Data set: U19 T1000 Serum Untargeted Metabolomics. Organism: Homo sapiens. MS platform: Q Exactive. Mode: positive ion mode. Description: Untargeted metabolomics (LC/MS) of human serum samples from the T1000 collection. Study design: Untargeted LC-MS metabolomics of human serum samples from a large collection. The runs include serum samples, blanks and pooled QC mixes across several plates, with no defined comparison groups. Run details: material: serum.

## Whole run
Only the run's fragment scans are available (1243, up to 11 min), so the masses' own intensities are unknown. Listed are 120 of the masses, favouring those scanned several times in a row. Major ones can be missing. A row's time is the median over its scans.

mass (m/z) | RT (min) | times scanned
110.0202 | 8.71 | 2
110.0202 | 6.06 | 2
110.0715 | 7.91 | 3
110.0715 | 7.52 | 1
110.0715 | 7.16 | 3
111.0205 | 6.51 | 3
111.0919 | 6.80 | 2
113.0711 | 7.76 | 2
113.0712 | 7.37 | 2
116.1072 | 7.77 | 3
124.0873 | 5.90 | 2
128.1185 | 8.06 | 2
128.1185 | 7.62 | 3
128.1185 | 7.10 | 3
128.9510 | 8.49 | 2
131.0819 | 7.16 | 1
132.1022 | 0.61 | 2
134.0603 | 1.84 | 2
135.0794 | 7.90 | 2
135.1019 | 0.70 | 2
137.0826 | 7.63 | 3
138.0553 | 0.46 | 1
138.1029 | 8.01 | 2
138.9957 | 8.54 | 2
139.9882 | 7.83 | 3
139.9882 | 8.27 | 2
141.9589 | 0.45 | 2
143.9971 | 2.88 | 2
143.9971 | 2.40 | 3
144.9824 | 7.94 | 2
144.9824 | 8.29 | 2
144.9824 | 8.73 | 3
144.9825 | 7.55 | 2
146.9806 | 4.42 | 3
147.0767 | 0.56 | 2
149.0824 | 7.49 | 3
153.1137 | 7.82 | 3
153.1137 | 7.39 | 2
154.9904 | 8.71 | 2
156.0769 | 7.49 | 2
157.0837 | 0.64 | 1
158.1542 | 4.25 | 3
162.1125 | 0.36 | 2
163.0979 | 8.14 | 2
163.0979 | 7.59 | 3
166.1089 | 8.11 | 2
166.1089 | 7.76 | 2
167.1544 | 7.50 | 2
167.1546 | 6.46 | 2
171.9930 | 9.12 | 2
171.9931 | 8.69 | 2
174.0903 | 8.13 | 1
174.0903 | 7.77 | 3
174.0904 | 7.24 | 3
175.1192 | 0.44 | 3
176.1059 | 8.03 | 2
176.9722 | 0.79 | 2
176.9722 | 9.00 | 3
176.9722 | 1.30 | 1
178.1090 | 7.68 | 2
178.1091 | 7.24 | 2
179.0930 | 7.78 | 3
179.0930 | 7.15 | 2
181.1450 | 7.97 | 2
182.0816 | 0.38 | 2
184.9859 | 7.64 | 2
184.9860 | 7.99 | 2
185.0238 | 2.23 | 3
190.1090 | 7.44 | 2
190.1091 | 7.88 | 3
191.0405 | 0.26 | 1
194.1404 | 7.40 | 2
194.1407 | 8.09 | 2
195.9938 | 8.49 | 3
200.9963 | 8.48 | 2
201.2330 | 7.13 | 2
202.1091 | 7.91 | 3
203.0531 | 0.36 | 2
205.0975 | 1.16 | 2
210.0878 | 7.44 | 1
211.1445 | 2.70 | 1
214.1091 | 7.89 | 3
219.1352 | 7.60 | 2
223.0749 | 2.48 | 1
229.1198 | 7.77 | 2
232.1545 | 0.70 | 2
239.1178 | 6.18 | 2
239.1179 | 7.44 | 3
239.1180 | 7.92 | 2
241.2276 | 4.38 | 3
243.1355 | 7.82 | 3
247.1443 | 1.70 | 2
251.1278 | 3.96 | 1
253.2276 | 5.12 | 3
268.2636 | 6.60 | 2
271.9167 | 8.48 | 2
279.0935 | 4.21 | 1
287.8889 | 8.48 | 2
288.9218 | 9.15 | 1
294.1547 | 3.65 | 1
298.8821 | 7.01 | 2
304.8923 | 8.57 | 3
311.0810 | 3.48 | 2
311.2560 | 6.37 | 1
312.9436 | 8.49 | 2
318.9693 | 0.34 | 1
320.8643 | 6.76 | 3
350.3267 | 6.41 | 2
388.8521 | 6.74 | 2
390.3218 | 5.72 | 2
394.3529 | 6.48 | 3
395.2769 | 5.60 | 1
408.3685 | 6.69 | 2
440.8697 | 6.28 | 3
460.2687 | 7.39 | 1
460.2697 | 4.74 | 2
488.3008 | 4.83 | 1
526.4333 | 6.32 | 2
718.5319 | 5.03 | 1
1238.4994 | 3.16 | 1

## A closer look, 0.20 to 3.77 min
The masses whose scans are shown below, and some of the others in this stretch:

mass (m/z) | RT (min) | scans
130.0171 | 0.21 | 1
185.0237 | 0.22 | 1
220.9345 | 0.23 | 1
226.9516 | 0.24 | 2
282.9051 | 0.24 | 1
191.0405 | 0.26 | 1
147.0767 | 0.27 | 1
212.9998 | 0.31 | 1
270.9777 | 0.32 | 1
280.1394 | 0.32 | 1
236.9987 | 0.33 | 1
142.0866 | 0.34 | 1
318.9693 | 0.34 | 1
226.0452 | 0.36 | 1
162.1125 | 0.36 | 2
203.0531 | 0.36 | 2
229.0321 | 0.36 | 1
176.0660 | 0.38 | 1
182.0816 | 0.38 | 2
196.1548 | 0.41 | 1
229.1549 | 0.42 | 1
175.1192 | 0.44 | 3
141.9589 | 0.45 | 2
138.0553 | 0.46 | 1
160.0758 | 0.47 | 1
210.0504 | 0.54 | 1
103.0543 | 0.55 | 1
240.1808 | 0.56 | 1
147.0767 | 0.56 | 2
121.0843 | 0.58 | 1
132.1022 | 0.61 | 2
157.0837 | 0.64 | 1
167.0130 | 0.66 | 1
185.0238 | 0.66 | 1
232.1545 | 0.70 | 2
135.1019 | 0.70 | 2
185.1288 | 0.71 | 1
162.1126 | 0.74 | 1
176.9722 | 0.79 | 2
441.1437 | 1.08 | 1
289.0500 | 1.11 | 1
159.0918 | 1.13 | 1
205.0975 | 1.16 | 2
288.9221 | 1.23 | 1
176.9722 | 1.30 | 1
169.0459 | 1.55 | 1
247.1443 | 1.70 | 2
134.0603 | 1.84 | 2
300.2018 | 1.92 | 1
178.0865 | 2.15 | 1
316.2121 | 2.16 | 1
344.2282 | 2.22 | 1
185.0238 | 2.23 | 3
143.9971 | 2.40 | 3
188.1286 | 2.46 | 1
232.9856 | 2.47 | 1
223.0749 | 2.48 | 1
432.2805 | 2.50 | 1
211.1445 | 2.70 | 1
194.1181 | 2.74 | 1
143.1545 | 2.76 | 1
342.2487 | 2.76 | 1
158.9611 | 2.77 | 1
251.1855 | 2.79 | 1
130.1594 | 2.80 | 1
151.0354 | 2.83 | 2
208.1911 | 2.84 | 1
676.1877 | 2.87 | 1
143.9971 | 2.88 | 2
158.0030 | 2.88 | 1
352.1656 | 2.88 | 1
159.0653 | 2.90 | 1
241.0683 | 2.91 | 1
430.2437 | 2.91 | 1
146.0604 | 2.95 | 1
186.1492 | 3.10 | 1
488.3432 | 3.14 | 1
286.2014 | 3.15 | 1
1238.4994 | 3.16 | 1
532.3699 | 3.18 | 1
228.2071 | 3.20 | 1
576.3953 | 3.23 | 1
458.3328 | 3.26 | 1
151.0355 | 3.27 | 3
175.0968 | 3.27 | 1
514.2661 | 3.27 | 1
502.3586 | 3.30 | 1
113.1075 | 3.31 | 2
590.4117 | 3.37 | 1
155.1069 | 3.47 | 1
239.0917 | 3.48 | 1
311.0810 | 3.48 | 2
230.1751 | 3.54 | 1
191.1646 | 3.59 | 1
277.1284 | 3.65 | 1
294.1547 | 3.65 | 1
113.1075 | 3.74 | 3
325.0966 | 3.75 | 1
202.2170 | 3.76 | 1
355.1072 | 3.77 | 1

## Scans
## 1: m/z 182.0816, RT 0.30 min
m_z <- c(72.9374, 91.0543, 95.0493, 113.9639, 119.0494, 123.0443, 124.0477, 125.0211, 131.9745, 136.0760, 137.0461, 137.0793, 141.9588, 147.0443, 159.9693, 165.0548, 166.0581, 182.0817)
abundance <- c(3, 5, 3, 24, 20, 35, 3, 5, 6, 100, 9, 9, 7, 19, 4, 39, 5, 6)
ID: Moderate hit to Tyrosine, NC(Cc1ccc(O)cc1)C(=O)O; C9H11NO3 as [M+H]+. The formula is firmer than the structure. Belongs to Organic acids and derivatives / Carboxylic acids and derivatives.
Peak assignments: 91.0543 C7H7+ | 95.0493 C6H7O+ | 119.0494 C8H7O+ | 123.0443 C7H7O2+ | 136.0760 C8H10NO+ | 147.0443 C9H7O2+ | 165.0548 C9H9O3+ | 182.0817 C9H12NO3+ precursor

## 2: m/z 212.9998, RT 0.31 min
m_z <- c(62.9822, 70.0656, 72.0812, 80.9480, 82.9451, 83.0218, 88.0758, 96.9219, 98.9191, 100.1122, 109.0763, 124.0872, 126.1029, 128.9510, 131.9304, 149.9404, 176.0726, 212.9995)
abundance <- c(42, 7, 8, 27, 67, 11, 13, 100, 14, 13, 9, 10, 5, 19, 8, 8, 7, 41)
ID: Reads as inorganic or metal-containing ion.

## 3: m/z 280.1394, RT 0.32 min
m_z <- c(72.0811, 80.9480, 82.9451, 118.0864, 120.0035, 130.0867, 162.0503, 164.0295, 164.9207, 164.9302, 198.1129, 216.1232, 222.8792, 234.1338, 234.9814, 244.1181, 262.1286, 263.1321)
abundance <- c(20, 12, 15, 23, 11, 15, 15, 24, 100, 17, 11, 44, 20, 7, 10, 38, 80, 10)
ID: C11H22NO7+; most likely C11H21NO7 as [M+H]+. No structure assigned. Some main peaks are unassigned, so the spectrum may be mixed.

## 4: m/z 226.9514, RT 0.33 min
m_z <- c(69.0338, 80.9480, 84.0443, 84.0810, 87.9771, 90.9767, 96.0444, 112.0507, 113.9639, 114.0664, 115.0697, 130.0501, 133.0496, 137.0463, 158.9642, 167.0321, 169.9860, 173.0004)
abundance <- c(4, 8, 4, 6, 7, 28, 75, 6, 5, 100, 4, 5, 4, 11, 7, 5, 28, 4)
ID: Reads as salt cluster ion. This scan alone may not settle the call.

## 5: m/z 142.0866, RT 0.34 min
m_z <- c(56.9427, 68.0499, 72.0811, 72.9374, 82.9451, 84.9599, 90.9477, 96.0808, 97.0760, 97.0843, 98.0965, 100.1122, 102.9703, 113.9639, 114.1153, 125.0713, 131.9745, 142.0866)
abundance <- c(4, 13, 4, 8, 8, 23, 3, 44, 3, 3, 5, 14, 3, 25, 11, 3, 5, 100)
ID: C7H12NO2+; most likely C7H11NO2 as [M+H]+. No structure assigned.

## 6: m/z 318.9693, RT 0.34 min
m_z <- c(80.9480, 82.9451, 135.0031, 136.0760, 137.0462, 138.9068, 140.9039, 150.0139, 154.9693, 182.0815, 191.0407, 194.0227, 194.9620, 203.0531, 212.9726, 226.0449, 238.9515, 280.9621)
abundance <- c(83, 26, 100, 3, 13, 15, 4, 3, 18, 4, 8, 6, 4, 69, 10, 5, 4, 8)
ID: Precursor loses C6H12O6 to 138.9068.

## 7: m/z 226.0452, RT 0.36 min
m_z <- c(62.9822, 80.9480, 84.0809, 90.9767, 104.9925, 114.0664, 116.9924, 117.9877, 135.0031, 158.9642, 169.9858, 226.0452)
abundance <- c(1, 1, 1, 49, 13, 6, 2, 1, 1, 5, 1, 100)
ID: Appears at about the same time as scan 1, and the two masses fit one molecule, C9H11NO3, as [M+H]+ there and [M+2Na-H]+ here. Without that clue: Reads as inorganic or metal-containing ion.

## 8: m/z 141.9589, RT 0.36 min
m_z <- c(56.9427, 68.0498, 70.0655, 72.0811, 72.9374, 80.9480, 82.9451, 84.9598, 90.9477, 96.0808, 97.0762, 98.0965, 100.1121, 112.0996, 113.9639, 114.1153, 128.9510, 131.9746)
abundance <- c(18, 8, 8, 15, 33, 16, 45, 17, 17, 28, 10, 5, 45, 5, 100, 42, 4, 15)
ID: Reads as inorganic or metal-containing ion.

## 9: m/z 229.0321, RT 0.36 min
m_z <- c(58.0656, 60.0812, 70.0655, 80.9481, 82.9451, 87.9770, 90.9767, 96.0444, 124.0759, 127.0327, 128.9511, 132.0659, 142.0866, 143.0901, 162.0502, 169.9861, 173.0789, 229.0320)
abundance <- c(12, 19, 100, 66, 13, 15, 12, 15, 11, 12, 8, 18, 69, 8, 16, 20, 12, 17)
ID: Unassigned.

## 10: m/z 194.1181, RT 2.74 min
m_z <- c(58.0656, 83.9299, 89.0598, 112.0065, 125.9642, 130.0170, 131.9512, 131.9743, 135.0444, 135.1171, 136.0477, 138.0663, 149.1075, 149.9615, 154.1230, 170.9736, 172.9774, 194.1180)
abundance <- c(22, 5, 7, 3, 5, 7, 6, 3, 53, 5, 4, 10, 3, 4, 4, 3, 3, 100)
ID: Best ion formula, uncertain: C11H16NO2+.
Ranked candidates: (3-carboxyphenyl)methyl-trimethylazanium, C[N+](C)(C)Cc1cccc(C(=O)O)c1 as [M]+, p=34% | (4-carboxyphenyl)methyl-trimethylazanium, C[N+](C)(C)Cc1ccc(C(=O)O)cc1 as [M]+, p=12% | 1,3-Benzodioxolylbutanamine, CCC(N)Cc1ccc2c(c1)OCO2 as [M+H]+, p=5% | none of these, p=49%
Peak assignments: 58.0656 C3H8N+ | 135.0444 C8H7O2+ | 135.1171 C10H15+ | 194.1180 C11H16NO2+ precursor

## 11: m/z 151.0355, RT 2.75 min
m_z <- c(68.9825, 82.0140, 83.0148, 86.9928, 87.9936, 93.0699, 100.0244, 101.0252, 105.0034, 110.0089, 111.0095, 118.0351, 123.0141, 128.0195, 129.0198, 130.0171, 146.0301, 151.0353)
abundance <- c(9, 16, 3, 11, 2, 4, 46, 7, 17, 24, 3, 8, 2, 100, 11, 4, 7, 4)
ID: Probably not a sample metabolite as such: magnesium adduct ion, MgC5H7N2O2+.

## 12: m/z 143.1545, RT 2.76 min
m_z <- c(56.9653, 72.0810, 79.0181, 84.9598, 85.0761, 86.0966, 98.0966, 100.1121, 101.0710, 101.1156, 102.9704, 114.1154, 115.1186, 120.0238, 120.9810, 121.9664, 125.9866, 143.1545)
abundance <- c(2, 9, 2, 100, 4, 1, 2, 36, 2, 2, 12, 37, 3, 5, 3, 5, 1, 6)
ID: C8H19N2+; most likely C8H18N2 as [M+H]+. No structure assigned. Some main peaks are unassigned, so the spectrum may be mixed.

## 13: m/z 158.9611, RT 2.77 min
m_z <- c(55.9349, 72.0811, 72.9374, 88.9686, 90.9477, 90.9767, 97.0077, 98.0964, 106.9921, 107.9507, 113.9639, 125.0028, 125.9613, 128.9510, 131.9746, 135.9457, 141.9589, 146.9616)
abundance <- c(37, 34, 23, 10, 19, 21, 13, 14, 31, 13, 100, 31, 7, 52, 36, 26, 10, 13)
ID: Reads as inorganic or metal-containing ion.

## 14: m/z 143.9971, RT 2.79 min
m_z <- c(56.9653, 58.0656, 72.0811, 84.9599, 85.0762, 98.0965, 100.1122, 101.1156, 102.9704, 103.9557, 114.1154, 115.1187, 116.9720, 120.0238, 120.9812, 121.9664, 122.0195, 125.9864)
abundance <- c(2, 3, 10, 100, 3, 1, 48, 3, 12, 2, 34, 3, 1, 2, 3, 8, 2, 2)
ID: No confident match or formula.

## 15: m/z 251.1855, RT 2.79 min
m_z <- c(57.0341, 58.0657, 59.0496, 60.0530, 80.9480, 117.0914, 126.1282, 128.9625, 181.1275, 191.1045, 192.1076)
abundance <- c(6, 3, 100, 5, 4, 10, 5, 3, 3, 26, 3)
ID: Tentatively Tetrapropylene glycol, CC(O)COC(C)COC(C)COC(C)CO (C12H26O5, [M+H]+).
Ranked candidates for C12H26O5 [M+H]+: Tetrapropylene glycol, CC(O)COC(C)COC(C)COC(C)CO, p=52% | CC(O)COC(C)COCC(C)OCC(C)O, p=5% | 1-[2-[2-(2-hydroxypropoxy)propoxy]propoxy]propan-2-ol, CC(O)COCC(C)OCC(C)OCC(C)O, p=5% | CC(O)COCC(C)OC(C)COCC(C)O, p=5% | none of these, p=33%
Peak assignments: 57.0341 C3H5O+ | 59.0496 C3H7O+ | 117.0914 C6H13O2+

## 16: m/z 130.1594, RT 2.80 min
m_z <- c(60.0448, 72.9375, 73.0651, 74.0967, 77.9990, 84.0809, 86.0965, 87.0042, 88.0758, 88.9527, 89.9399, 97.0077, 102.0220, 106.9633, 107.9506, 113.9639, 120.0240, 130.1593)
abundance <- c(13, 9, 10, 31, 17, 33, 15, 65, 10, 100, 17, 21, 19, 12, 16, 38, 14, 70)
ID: Best ion formula, uncertain: C8H20N+. This scan alone may not settle the call. Some main peaks are unassigned, so the spectrum may be mixed.

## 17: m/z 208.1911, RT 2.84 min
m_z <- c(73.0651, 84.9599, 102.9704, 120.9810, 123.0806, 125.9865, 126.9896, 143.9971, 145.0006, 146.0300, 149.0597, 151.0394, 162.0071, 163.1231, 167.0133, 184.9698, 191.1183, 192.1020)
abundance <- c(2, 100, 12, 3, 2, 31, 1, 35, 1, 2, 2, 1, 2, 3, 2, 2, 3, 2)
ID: Best ion formula, uncertain: C10H26NO3+. This spectrum alone may not be enough to confirm it. Some main peaks are unassigned, so the spectrum may be mixed.

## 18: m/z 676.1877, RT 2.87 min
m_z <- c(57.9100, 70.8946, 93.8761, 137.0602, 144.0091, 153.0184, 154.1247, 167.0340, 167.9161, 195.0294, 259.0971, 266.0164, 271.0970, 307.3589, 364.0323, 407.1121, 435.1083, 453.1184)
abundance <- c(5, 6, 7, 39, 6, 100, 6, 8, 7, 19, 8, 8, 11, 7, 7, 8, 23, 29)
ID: Best ion formula, uncertain: C31H34NO16+.
Ranked candidates for C31H30O16 [M+NH4]+: COc1cc(C2Oc3cc(C4Oc5cc(OC6OC(C(=O)O)C(O)C(O)C6O)cc(O)c5C(=O)C4O)ccc3OC2CO)ccc1O, p=8% | COc1cc(C2Oc3cc(C4Oc5cc(O)cc(O)c5C(=O)C4O)ccc3OC2COC2OC(C(=O)O)C(O)C(O)C2O)ccc1O, p=6% | none of these, p=86%
Peak assignments: 137.0602 C8H9O2+ | 153.0184 C7H5O4+ | 167.0340 C8H7O4+ | 195.0294 C9H7O5+ | 259.0971 C15H15O4+ | 271.0970 C16H15O4+ | 407.1121 C23H19O7+ | 435.1083 C24H19O8+ | 453.1184 C24H21O9+

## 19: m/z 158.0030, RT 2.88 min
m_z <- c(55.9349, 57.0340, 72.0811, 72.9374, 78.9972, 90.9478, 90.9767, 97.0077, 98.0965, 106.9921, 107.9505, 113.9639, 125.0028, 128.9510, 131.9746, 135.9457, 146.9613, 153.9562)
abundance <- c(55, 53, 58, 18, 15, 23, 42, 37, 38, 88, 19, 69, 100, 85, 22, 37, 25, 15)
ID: Unknown.

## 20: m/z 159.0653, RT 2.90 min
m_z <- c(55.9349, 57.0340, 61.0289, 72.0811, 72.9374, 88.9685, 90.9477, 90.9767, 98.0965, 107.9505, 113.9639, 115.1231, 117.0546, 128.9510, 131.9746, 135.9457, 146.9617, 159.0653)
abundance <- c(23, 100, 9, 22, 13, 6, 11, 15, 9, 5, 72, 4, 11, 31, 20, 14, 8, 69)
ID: Composition C7H11O4+; not identified further. Some main peaks are unassigned, so the spectrum may be mixed.

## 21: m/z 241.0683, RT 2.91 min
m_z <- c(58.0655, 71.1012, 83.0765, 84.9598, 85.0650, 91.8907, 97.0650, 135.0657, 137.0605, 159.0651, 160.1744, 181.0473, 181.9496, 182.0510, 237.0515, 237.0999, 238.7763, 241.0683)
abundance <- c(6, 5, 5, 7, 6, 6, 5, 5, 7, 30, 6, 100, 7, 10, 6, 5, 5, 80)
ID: Likely triacetin, CC(=O)OCC(COC(C)=O)OC(C)=O (C9H14O6, [M+Na]+). Likely class: Glycerolipids. This scan alone may not settle the call.
Ranked candidates for C9H14O6 [M+Na]+: triacetin, CC(=O)OCC(COC(C)=O)OC(C)=O, p=84% | none of these, p=16%
Peak assignments: 85.0650 C5H9O+ | 97.0650 C6H9O+ | 135.0657 C5H11O4+ | 137.0605 C8H9O2+ | 159.0651 C7H11O4+ | 181.0473 C7H10NaO4+ | 241.0683 C9H14NaO6+ precursor

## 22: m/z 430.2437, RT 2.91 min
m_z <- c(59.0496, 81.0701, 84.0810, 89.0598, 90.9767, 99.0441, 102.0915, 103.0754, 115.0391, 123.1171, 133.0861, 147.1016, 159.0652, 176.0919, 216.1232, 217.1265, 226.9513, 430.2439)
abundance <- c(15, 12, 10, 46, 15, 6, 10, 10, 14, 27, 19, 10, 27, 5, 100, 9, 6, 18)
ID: Tentatively COC(=O)CCC(=O)OCCN1C(C)(C)CC(OC(=O)CCC(=O)OC)CC1(C)C (C21H35NO8, [M+H]+).
Ranked candidates for C21H35NO8 [M+H]+: COC(=O)CCC(=O)OCCN1C(C)(C)CC(OC(=O)CCC(=O)OC)CC1(C)C, p=66% | none of these, p=34%
Peak assignments: 59.0496 C3H7O+ | 81.0701 C6H9+ | 84.0810 C5H10N+ | 89.0598 C4H9O2+ | 99.0441 C5H7O2+ | 102.0915 C5H12NO+ | 103.0754 C5H11O2+ | 115.0391 C5H7O3+ | 123.1171 C9H15+ | 133.0861 C6H13O3+ | 147.1016 C7H15O3+ | 159.0652 C7H11O4+ | 176.0919 C7H14NO4+ | 216.1232 C10H18NO4+ | 430.2439 C21H36NO8+ precursor

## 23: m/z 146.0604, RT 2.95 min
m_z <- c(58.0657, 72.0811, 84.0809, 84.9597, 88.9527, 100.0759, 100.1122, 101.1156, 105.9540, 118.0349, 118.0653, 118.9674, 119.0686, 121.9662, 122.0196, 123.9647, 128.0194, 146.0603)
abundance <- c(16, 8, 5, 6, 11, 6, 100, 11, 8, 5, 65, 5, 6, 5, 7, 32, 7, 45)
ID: Composition C9H8NO+; not identified further. Some main peaks are unassigned, so the spectrum may be mixed.

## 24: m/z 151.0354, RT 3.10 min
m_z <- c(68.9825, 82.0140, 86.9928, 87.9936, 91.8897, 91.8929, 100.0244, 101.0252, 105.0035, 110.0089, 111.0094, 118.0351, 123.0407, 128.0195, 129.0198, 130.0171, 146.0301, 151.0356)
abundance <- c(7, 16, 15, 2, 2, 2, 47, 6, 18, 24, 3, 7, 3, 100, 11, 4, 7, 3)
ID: Probably not a sample metabolite as such: magnesium adduct ion, MgC5H7N2O2+.

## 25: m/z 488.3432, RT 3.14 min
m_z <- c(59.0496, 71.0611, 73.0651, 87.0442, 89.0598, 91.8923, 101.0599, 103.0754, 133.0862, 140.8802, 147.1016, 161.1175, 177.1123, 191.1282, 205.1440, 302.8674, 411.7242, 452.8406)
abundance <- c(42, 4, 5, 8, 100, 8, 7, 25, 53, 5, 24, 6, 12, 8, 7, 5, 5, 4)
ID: C22H50NO10+; most likely C22H46O10 as [M+NH4]+. No structure assigned. Likely class: Organooxygen compounds.
Ranked candidates for C22H46O10 [M+NH4]+: CCCOCCOCCOCCOCCOCCOCCOCCOCCOCCOC, p=28% | COCCOCCOCCOCCOCCOCCOCCOCCOCCOC(C)C, p=11% | none of these, p=61%
Peak assignments: 59.0496 C3H7O+ | 73.0651 C4H9O+ | 87.0442 C4H7O2+ | 89.0598 C4H9O2+ | 101.0599 C5H9O2+ | 103.0754 C5H11O2+ | 133.0862 C6H13O3+ | 147.1016 C7H15O3+ | 161.1175 C8H17O3+ | 177.1123 C8H17O4+ | 191.1282 C9H19O4+ | 205.1440 C10H21O4+

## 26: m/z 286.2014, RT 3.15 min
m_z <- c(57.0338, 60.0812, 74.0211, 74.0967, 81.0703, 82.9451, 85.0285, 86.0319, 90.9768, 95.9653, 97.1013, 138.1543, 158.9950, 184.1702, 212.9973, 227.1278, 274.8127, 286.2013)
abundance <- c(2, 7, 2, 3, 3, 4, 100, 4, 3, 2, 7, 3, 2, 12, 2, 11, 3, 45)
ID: Level 3: CAR 8:1 | C15H27NO4 | [M+H]+.
Peak assignments: 60.0812 C3H10N+ | 85.0285 C4H5O2+ | 97.1013 C7H13+ | 184.1702 C11H22NO+ | 227.1278 C12H19O4+ | 286.2013 C15H28NO4+ precursor

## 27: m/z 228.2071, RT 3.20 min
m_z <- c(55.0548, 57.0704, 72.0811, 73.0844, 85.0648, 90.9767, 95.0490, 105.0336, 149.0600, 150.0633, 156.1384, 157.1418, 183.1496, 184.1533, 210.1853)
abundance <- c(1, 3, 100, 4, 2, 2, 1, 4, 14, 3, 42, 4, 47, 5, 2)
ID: Composition C12H26N3O+; not identified further.
Peak assignments: 72.0811 C4H10N+ | 156.1384 C9H18NO+ | 183.1496 C10H19N2O+

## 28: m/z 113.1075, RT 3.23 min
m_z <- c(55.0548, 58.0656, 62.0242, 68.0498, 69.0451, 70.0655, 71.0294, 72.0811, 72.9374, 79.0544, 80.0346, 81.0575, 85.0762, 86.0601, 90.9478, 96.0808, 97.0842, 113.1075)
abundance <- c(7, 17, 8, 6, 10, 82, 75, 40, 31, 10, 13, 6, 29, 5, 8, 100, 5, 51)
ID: Composition C6H13N2+; not identified further.
Peak assignments: 55.0548 C4H7+ | 58.0656 C3H8N+ | 68.0498 C4H6N+ | 69.0451 C3H5N2+ | 70.0655 C4H8N+ | 72.0811 C4H10N+ | 85.0762 C4H9N2+ | 96.0808 C6H10N+ | 113.1075 C6H13N2+ precursor

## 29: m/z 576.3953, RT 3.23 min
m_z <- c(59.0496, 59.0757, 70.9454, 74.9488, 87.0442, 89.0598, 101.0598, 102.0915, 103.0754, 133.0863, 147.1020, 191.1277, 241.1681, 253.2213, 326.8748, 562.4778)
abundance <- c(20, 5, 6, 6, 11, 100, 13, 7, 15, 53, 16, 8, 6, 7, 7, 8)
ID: C26H58NO12+; most likely C26H54O12 as [M+NH4]+. No structure assigned. Likely class: Organooxygen compounds.
Ranked candidates for C26H54O12 [M+NH4]+: COCCOCCOCCOCCOCCOCCOCCOCCOCCOCCOCCOC(C)C, p=21% | CCCOCCOCCOCCOCCOCCOCCOCCOCCOCCOCCOCCOC, p=9% | CCCOCCOCCOCCOCC(COCCOCCOCCOC)OCCOCCOCCOC, p=4% | none of these, p=66%
Peak assignments: 59.0496 C3H7O+ | 87.0442 C4H7O2+ | 89.0598 C4H9O2+ | 101.0598 C5H9O2+ | 103.0754 C5H11O2+ | 133.0863 C6H13O3+ | 147.1020 C7H15O3+ | 191.1277 C9H19O4+

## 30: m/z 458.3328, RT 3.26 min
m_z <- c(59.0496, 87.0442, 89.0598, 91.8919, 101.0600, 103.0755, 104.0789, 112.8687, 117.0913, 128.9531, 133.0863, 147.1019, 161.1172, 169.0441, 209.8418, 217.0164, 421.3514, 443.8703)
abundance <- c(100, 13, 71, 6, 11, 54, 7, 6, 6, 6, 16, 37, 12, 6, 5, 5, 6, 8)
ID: C21H48NO9+; most likely C21H44O9 as [M+NH4]+. No structure assigned. Likely class: Organooxygen compounds.
Ranked candidates for C21H44O9 [M+NH4]+: CCCCOCCOCCOCCOCCOCCOCCOCCOCCOC, p=17% | none of these, p=83%
Peak assignments: 59.0496 C3H7O+ | 87.0442 C4H7O2+ | 89.0598 C4H9O2+ | 101.0600 C5H9O2+ | 103.0755 C5H11O2+ | 117.0913 C6H13O2+ | 133.0863 C6H13O3+ | 147.1019 C7H15O3+ | 161.1172 C8H17O3+

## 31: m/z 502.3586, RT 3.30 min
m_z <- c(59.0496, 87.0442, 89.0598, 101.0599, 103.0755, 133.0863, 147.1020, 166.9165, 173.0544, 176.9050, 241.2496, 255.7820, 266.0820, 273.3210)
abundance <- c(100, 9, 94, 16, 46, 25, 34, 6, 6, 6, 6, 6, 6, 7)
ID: C23H52NO10+; most likely C23H48O10 as [M+NH4]+. No structure assigned. Likely class: Organooxygen compounds.
Ranked candidates for C23H48O10 [M+NH4]+: CCCCOCCOCCOCCOCCOCCOCCOCCOCCOCCOC, p=20% | none of these, p=80%
Peak assignments: 59.0496 C3H7O+ | 87.0442 C4H7O2+ | 89.0598 C4H9O2+ | 101.0599 C5H9O2+ | 103.0755 C5H11O2+ | 133.0863 C6H13O3+ | 147.1020 C7H15O3+

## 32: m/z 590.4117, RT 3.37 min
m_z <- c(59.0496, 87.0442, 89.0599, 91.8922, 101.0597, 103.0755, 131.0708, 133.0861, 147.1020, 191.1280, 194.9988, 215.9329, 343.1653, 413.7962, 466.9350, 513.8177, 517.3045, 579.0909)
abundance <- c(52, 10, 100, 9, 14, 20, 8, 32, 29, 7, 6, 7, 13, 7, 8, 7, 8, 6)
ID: C27H60NO12+; most likely C27H56O12 as [M+NH4]+. No structure assigned. Likely class: Organooxygen compounds.
Peak assignments: 59.0496 C3H7O+ | 87.0442 C4H7O2+ | 89.0599 C4H9O2+ | 101.0597 C5H9O2+ | 103.0755 C5H11O2+ | 131.0708 C6H11O3+ | 133.0861 C6H13O3+ | 147.1020 C7H15O3+ | 191.1280 C9H19O4+

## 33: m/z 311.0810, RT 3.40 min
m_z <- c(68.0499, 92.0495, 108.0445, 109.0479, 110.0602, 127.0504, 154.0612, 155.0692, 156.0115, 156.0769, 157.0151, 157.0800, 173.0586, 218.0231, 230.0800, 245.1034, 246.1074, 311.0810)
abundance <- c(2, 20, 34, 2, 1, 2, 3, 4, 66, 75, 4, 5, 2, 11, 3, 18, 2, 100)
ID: [M+H]+, C12H14N4O4S, COc1cc(NS(=O)(=O)c2ccc(N)cc2)nc(OC)n1, Sulfadimethoxine [level 2] Ambiguous: Sulfadoxine (COc1ncnc(NS(=O)(=O)c2ccc(N)cc2)c1OC) fits too. Compound class: Benzenoids / Benzene and substituted derivatives.
Peak assignments: 92.0495 C6H6N+ | 108.0445 C6H6NO+ | 110.0602 C6H8NO+ | 127.0504 C5H7N2O2+ | 154.0612 C6H8N3O2+ | 156.0115 C6H6NO2S+ | 156.0769 C6H10N3O2+ | 218.0231 C6H8N3O4S+ | 245.1034 C12H13N4O2+ | 311.0810 C12H15N4O4S+ precursor

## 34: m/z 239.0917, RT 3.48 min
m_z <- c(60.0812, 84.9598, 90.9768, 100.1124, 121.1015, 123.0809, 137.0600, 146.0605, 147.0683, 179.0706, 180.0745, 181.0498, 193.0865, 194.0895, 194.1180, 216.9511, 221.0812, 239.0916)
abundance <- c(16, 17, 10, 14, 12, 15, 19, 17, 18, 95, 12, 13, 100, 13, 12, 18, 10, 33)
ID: Composition C12H15O5+; not identified further.
Ranked candidates for C12H14O5 [M+H]+: CCCc1cc2c(c(=O)o1)C(=O)C(O)C(C)O2, p=14% | 3-(4-methoxyphenyl)pentanedioic acid, COc1ccc(C(CC(=O)O)CC(=O)O)cc1, p=5% | 4,5,6-trimethoxy-3-methyl-3H-2-benzofuran-1-one, COc1cc2c(c(OC)c1OC)C(C)OC2=O, p=5% | none of these, p=76%
Peak assignments: 121.1015 C9H13+ | 123.0809 C8H11O+ | 137.0600 C8H9O2+ | 179.0706 C10H11O3+ | 181.0498 C9H9O4+ | 193.0865 C11H13O3+ | 221.0812 C12H13O4+ | 239.0916 C12H15O5+ precursor

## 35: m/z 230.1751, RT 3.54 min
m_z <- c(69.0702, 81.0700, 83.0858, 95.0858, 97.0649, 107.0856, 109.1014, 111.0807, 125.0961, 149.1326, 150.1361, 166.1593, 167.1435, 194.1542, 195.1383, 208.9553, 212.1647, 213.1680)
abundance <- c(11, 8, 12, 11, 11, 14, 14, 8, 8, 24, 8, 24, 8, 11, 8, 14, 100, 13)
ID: C12H24NO3+; most likely C12H23NO3 as [M+H]+. No structure assigned.
Ranked candidates for C12H23NO3 [M+H]+: 12-amino-12-oxododecanoic acid, NC(=O)CCCCCCCCCCC(=O)O (in silico), p=21% | none of these, p=79%
Peak assignments: 69.0702 C5H9+ | 81.0700 C6H9+ | 83.0858 C6H11+ | 95.0858 C7H11+ | 97.0649 C6H9O+ | 107.0856 C8H11+ | 109.1014 C8H13+ | 111.0807 C7H11O+ | 125.0961 C8H13O+ | 149.1326 C11H17+ | 166.1593 C11H20N+ | 167.1435 C11H19O+ | 194.1542 C12H20NO+ | 195.1383 C12H19O2+ | 212.1647 C12H22NO2+

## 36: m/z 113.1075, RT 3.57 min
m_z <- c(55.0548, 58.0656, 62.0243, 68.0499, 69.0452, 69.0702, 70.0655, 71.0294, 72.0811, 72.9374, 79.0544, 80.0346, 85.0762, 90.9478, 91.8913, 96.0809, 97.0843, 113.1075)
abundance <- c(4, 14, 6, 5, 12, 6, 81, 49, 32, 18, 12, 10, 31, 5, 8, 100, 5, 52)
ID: Composition C6H13N2+; not identified further.
Peak assignments: 55.0548 C4H7+ | 58.0656 C3H8N+ | 68.0499 C4H6N+ | 69.0452 C3H5N2+ | 69.0702 C5H9+ | 70.0655 C4H8N+ | 72.0811 C4H10N+ | 85.0762 C4H9N2+ | 96.0809 C6H10N+ | 113.1075 C6H13N2+ precursor

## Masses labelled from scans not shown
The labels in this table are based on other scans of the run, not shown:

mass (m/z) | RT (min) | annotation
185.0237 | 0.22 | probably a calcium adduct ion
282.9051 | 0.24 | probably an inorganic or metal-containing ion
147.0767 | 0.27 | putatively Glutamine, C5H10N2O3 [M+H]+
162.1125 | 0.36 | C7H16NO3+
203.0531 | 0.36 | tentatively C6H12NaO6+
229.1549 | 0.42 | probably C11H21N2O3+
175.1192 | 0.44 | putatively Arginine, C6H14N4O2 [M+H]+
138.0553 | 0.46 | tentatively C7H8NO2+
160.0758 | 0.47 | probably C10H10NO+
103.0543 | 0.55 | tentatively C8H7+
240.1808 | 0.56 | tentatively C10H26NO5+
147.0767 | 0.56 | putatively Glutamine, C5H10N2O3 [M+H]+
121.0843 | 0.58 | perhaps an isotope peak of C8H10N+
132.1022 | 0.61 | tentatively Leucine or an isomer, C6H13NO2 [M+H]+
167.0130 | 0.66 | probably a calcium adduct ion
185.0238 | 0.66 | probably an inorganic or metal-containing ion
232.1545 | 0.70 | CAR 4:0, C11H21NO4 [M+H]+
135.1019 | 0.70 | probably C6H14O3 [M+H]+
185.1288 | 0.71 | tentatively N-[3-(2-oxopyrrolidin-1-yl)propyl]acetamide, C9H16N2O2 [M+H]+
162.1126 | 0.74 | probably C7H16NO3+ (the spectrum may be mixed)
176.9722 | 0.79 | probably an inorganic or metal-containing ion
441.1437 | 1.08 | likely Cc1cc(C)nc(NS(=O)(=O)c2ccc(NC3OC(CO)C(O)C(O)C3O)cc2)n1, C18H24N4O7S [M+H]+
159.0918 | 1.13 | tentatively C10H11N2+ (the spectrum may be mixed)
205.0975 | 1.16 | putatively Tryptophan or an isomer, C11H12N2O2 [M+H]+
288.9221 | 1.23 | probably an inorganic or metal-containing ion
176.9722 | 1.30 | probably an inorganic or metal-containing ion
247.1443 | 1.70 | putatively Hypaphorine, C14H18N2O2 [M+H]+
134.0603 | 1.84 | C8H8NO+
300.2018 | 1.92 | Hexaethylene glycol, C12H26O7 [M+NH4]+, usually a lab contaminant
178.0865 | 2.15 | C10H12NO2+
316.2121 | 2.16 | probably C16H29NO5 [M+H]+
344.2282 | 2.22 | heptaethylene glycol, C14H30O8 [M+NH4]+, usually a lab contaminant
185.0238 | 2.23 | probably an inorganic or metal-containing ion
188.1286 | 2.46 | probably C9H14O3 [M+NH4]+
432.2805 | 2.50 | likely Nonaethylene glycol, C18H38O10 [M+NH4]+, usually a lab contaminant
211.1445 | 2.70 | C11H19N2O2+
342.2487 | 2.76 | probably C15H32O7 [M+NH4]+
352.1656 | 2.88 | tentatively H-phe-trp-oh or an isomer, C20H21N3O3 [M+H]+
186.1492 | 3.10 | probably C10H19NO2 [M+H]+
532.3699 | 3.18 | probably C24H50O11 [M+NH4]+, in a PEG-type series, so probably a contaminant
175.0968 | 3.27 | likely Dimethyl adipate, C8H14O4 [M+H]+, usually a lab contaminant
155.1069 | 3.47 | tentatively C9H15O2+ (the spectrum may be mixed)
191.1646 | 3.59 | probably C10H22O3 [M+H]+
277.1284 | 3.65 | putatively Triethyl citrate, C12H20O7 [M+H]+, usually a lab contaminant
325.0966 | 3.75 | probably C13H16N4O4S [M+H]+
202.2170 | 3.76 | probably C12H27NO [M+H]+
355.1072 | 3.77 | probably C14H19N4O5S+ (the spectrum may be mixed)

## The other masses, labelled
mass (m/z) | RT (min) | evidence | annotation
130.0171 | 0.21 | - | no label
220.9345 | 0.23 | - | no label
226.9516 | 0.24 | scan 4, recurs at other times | probably a salt cluster ion (perhaps background, or a peak's tail)
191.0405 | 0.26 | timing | probably [M+2Na-H]+ of the molecule that gives 147.0767 (putatively Glutamine)
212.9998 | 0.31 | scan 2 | probably an inorganic or metal-containing ion
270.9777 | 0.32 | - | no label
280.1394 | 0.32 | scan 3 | probably C11H21NO7 [M+H]+ (the spectrum may be mixed)
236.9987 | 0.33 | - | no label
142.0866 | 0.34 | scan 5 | probably C7H11NO2 [M+H]+
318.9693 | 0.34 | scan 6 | no label
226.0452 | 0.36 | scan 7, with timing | probably [M+2Na-H]+ of the molecule that gives 182.0816 (tentatively Tyrosine or an isomer)
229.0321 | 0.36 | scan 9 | no label
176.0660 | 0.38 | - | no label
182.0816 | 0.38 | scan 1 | tentatively Tyrosine or an isomer, C9H11NO3 [M+H]+
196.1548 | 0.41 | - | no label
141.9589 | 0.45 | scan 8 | probably an inorganic or metal-containing ion
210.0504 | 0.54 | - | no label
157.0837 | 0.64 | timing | probably [M+Na]+ of the molecule that gives 135.1019 (C6H14O3)
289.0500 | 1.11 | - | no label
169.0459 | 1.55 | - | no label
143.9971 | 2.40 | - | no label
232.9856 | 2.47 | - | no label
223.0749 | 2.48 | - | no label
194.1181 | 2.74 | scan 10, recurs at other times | tentatively C11H16NO2+ (perhaps background, or a peak's tail)
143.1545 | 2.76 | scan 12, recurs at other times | probably C8H18N2 [M+H]+ (the spectrum may be mixed) (perhaps background, or a peak's tail)
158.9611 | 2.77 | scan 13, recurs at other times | probably an inorganic or metal-containing ion (perhaps background, or a peak's tail)
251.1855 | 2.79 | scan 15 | tentatively Tetrapropylene glycol, C12H26O5 [M+H]+, usually a lab contaminant
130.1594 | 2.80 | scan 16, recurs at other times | tentatively C8H20N+ (the spectrum may be mixed) (perhaps background, or a peak's tail)
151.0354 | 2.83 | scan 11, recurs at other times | probably a magnesium adduct ion (perhaps background, or a peak's tail)
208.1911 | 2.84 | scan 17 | tentatively C10H26NO3+ (the spectrum may be mixed)
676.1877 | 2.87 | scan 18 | tentatively C31H34NO16+
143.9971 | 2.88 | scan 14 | no label
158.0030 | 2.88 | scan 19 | no label
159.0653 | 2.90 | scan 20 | probably C7H11O4+ (the spectrum may be mixed)
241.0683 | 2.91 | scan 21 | likely triacetin, C9H14O6 [M+Na]+
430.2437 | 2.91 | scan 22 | tentatively COC(=O)CCC(=O)OCCN1C(C)(C)CC(OC(=O)CCC(=O)OC)CC1(C)C, C21H35NO8 [M+H]+, usually a lab contaminant
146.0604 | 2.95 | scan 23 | probably C9H8NO+ (the spectrum may be mixed)
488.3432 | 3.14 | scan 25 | probably C22H46O10 [M+NH4]+, in a PEG-type series, so probably a contaminant
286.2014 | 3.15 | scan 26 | CAR 8:1, C15H27NO4 [M+H]+
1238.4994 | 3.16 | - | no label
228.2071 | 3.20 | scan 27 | C12H26N3O+
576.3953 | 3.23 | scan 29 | probably C26H54O12 [M+NH4]+, in a PEG-type series, so probably a contaminant
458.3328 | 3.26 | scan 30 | probably C21H44O9 [M+NH4]+
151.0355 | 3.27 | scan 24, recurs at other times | probably a magnesium adduct ion (perhaps background, or a peak's tail)
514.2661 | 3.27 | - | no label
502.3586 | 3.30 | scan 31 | probably C23H48O10 [M+NH4]+
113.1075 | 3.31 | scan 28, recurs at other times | C6H13N2+ (perhaps background, or a peak's tail)
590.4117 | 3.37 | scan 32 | probably C27H56O12 [M+NH4]+
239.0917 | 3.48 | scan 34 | C12H15O5+
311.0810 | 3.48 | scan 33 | putatively Sulfadimethoxine or an isomer, C12H14N4O4S [M+H]+, often an added standard
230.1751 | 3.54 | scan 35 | probably C12H23NO3 [M+H]+
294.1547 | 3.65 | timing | probably [M+NH4]+ of the molecule that gives 277.1284 (putatively Triethyl citrate), usually a lab contaminant
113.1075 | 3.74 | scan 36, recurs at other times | C6H13N2+ (perhaps background, or a peak's tail)

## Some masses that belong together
- At 0.27 min, 2 masses probably come from one molecule, putatively Glutamine (C5H10N2O3): 147.0767 [M+H]+ and 191.0405 [M+2Na-H]+.
- At 0.38 min, 2 masses probably come from one molecule, tentatively Tyrosine or an isomer (C9H11NO3): 182.0816 [M+H]+ and 226.0452 [M+2Na-H]+.
- At 0.70 min, 2 masses probably come from one molecule, C6H14O3: 135.1019 [M+H]+ and 157.0837 [M+Na]+.
- At 3.65 min, 2 masses probably come from one molecule, putatively Triethyl citrate (C12H20O7), usually a lab contaminant: 277.1284 [M+H]+ and 294.1547 [M+NH4]+.